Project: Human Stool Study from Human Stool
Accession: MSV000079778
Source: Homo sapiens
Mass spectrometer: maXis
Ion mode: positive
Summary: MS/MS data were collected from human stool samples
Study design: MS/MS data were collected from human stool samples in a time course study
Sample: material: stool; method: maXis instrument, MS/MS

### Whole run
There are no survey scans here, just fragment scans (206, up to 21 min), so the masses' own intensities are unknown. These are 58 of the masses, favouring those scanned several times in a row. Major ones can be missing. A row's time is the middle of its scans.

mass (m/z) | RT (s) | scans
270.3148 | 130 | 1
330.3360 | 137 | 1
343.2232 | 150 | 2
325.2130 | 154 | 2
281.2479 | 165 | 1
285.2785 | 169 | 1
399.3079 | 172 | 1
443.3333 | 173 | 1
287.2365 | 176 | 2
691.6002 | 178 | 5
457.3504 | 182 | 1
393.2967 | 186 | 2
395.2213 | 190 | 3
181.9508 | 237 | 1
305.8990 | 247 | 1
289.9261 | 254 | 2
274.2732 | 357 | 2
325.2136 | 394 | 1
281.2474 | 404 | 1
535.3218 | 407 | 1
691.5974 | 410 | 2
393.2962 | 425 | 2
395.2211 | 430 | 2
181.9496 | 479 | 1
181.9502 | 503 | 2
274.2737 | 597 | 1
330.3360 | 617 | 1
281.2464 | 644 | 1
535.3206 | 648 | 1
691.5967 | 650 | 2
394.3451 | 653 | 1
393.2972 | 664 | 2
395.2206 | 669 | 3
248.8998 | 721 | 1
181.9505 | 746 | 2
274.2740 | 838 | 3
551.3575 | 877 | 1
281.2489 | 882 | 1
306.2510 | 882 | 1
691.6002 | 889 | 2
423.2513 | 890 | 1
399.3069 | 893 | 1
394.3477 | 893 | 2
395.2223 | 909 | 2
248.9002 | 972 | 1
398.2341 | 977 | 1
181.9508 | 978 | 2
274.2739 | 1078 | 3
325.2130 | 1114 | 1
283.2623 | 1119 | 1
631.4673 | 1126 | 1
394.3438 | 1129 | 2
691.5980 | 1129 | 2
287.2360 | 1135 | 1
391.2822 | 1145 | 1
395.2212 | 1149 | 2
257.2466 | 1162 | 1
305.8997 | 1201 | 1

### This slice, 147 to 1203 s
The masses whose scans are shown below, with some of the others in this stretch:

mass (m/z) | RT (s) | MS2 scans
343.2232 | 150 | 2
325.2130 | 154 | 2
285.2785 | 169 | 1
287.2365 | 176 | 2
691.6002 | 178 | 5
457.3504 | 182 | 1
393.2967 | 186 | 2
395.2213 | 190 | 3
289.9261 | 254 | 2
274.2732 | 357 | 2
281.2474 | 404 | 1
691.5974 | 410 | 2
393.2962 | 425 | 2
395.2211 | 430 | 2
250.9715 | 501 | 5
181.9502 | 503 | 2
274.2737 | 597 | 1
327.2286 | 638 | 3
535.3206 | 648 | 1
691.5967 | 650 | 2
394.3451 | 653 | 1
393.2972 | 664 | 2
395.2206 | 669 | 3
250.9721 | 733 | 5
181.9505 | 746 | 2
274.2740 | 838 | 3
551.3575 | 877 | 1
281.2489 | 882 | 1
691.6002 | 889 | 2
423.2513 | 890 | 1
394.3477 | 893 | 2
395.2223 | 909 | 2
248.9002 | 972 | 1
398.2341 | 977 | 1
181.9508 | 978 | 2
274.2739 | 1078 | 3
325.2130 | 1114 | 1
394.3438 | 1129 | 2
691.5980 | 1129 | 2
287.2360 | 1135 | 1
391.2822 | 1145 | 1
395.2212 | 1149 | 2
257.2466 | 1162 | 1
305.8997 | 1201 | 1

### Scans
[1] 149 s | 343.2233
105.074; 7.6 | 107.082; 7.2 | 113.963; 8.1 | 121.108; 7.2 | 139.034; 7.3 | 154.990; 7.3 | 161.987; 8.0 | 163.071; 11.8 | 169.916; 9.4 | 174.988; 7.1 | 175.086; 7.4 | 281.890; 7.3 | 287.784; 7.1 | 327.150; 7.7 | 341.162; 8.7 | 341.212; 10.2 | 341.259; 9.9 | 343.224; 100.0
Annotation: Best ion formula, uncertain: C20H32NaO3+. This ion alone may not settle the call.

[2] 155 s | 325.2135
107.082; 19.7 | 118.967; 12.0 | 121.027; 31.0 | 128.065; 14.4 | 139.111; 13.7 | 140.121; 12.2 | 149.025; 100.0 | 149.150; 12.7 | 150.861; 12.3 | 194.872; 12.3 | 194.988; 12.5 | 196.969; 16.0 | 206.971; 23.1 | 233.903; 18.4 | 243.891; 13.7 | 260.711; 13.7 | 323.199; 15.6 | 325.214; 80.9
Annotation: The ion is C20H30NaO2+. This ion alone may not settle the call. Some main peaks are unassigned, so the spectrum may be mixed.

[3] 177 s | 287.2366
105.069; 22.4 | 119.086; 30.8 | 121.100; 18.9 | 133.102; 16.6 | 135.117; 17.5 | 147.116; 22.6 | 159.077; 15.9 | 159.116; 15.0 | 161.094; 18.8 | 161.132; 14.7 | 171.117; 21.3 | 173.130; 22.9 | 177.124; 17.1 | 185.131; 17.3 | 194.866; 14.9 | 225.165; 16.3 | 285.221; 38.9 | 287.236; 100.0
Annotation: The ion is C20H31O+. (p = 1.00).
Peaks: m/z 287.236 C20H31O+ (precursor); m/z 225.165 C17H21+; m/z 185.131 C14H17+; m/z 171.117 C13H15+; m/z 161.132 C12H17+; m/z 159.116 C12H15+; m/z 147.116 C11H15+; m/z 135.117 C10H15+; m/z 133.102 C10H13+; m/z 121.100 C9H13+; m/z 119.086 C9H11+; m/z 105.069 C8H9+

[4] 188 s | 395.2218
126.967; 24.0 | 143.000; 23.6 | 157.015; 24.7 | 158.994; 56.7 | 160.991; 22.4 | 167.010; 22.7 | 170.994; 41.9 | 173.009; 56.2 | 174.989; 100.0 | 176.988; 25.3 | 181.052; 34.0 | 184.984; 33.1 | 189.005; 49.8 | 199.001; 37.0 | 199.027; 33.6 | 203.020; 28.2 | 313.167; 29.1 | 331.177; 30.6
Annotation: Likely metal adduct ion. This scan alone may not settle the call. (p = 0.60)

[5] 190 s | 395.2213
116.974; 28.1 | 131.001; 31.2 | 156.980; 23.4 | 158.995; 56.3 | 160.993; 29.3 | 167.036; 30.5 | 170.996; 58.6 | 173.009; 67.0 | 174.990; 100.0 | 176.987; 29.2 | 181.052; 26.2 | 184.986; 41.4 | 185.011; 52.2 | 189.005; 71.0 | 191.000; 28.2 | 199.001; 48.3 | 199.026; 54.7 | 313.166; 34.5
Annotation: Likely metal adduct ion. This scan alone may not settle the call. (p = 0.65)

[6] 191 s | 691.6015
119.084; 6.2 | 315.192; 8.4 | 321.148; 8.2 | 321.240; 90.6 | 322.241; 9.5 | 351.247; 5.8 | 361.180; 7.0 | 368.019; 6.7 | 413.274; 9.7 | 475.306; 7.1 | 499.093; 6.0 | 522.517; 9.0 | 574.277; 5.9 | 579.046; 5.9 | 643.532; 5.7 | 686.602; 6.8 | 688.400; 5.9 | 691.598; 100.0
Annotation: Candidate ion formulas, none certain: C40H84O6P+, score 0.14.

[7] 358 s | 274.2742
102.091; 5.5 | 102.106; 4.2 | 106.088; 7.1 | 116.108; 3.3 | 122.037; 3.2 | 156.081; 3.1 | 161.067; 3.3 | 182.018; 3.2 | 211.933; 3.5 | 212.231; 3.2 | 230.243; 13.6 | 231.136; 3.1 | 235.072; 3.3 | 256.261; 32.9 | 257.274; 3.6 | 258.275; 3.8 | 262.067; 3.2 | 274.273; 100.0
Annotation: Best ion formula, uncertain: C16H36NO2+. (p = 0.85).
Peaks: m/z 274.273 C16H36NO2+ (precursor); m/z 256.261 C16H34NO+; m/z 116.108 C6H14NO+; m/z 106.088 C4H12NO2+; m/z 102.091 C5H12NO+
Structure candidates for C16H32O2 [M+NH4]+, most likely first: Palmitic acid, CCCCCCCCCCCCCCCC(=O)O: 0.18; something else: 0.82

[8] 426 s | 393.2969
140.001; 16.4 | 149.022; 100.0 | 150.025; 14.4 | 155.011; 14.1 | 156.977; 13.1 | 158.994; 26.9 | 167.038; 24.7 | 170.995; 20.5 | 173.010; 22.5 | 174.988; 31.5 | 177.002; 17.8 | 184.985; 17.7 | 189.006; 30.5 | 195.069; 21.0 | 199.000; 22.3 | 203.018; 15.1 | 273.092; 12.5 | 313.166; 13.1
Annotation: Best ion formula, uncertain: C22H42NaO4+. This scan alone may not settle the call. Some main peaks are unassigned, so the spectrum may be mixed.

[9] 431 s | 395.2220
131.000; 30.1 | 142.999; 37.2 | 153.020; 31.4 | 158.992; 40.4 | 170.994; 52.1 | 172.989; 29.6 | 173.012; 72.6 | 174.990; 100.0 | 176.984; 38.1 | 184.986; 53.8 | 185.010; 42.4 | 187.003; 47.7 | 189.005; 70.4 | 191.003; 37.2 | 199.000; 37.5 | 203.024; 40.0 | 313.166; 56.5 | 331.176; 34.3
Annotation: Likely metal adduct ion. This scan alone may not settle the call. (p = 0.63)

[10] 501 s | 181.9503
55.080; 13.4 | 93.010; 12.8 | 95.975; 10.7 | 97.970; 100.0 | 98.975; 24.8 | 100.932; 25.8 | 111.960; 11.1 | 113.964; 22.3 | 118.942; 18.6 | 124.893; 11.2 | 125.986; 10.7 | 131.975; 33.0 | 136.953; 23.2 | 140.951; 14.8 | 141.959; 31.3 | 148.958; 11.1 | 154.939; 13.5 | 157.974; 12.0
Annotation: Likely inorganic or metal-containing ion. This scan alone may not settle the call. (p = 0.78)

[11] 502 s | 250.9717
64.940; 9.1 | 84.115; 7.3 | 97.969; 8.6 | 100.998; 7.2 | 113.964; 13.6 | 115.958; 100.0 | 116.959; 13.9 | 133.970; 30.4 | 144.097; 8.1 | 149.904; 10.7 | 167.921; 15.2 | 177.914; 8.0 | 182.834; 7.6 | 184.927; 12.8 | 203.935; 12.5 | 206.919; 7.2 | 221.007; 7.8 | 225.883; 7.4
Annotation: Candidate ion formulas, none certain: C7H8ClN2O2S2+, score 0.14.

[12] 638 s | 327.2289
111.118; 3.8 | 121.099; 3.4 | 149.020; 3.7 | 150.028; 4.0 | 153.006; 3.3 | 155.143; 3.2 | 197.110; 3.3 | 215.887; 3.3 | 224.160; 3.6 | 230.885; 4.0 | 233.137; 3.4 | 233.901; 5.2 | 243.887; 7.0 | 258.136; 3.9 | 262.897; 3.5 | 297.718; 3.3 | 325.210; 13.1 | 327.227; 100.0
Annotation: Best ion formula, uncertain: C20H32NaO2+. This ion alone may not settle the call.

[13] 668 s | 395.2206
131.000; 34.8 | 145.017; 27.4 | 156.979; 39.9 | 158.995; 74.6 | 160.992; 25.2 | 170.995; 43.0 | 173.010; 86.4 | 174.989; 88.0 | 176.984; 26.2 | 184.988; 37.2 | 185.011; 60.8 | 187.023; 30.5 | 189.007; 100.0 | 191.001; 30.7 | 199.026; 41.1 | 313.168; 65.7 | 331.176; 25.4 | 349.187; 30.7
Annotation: Likely metal adduct ion. This scan alone may not settle the call. (p = 0.54)

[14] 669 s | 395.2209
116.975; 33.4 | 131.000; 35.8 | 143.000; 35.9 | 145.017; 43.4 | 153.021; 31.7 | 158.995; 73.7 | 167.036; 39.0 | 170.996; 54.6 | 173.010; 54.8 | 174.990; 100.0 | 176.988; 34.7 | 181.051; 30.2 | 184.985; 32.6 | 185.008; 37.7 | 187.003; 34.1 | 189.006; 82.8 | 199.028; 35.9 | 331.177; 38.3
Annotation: Likely metal adduct ion. This scan alone may not settle the call. (p = 0.55)

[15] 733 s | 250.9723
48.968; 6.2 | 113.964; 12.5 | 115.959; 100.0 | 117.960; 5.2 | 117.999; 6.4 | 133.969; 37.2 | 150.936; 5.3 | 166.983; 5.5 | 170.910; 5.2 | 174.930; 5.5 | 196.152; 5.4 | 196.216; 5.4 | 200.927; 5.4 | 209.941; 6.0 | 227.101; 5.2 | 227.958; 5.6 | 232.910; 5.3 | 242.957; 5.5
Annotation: Candidate ion formulas, none certain: C3H9O9P2+, score 0.14.

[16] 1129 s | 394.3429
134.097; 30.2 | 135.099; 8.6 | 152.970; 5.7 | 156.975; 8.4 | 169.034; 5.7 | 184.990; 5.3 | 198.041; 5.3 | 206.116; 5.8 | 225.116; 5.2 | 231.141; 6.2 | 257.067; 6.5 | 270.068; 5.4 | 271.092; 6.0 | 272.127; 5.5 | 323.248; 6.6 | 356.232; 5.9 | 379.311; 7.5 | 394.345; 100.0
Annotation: Not annotated.

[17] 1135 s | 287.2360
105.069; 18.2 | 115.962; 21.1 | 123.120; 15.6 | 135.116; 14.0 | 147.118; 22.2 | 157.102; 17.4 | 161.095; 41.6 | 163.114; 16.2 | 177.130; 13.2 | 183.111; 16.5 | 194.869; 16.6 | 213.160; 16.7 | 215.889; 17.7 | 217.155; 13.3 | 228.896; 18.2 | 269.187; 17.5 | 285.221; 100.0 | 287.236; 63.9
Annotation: The ion is C20H31O+.

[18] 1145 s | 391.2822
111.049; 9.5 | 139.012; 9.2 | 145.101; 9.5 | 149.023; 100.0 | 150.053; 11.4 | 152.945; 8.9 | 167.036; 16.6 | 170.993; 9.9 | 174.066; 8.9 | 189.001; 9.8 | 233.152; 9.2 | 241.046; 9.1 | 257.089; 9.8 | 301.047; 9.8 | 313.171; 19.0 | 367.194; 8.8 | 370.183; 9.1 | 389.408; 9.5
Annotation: Best ion formula, uncertain: C24H39O4+. (p = 0.66).
Peaks: m/z 233.152 C15H21O2+; m/z 167.036 C8H7O4+; m/z 149.023 C8H5O3+; m/z 145.101 C11H13+

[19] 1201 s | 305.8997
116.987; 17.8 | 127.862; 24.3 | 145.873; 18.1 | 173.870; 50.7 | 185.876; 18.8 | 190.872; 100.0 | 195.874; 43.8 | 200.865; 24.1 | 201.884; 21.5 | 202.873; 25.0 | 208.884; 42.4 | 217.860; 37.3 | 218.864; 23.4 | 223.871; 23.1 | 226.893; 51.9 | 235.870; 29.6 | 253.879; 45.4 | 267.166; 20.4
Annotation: Likely inorganic or metal-containing ion. This scan alone may not settle the call. (p = 0.78)

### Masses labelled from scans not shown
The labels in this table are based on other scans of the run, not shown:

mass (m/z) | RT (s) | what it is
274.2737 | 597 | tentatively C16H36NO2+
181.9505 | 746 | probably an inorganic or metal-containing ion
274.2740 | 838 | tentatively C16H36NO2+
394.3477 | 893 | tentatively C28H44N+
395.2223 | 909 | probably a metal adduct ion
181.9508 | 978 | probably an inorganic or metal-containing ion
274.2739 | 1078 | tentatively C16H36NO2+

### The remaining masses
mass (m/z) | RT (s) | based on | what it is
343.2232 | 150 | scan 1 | tentatively C20H32NaO3+
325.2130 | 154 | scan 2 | probably C20H30NaO2+ (the spectrum may be mixed)
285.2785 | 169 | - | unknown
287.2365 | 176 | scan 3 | C20H31O+
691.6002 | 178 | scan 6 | unknown
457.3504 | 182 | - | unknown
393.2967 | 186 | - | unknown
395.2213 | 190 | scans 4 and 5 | probably a metal adduct ion
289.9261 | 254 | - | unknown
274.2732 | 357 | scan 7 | tentatively C16H36NO2+
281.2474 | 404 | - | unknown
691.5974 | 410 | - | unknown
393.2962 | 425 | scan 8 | tentatively C22H42NaO4+ (the spectrum may be mixed)
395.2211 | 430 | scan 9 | probably a metal adduct ion
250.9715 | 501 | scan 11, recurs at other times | unknown (perhaps background, or a peak's tail)
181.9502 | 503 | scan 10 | probably an inorganic or metal-containing ion
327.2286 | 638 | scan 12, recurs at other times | tentatively C20H32NaO2+ (perhaps background, or a peak's tail)
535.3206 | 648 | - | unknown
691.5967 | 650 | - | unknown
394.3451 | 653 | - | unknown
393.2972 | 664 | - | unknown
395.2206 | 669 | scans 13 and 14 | probably a metal adduct ion
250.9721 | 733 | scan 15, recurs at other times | unknown (perhaps background, or a peak's tail)
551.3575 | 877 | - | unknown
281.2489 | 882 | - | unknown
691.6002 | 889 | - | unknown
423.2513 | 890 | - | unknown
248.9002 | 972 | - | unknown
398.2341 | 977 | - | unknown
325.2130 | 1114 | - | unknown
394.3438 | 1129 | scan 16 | unknown
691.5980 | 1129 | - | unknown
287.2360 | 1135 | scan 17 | probably C20H31O+
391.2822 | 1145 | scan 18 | tentatively C24H39O4+
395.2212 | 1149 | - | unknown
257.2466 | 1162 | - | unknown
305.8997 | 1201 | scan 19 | probably an inorganic or metal-containing ion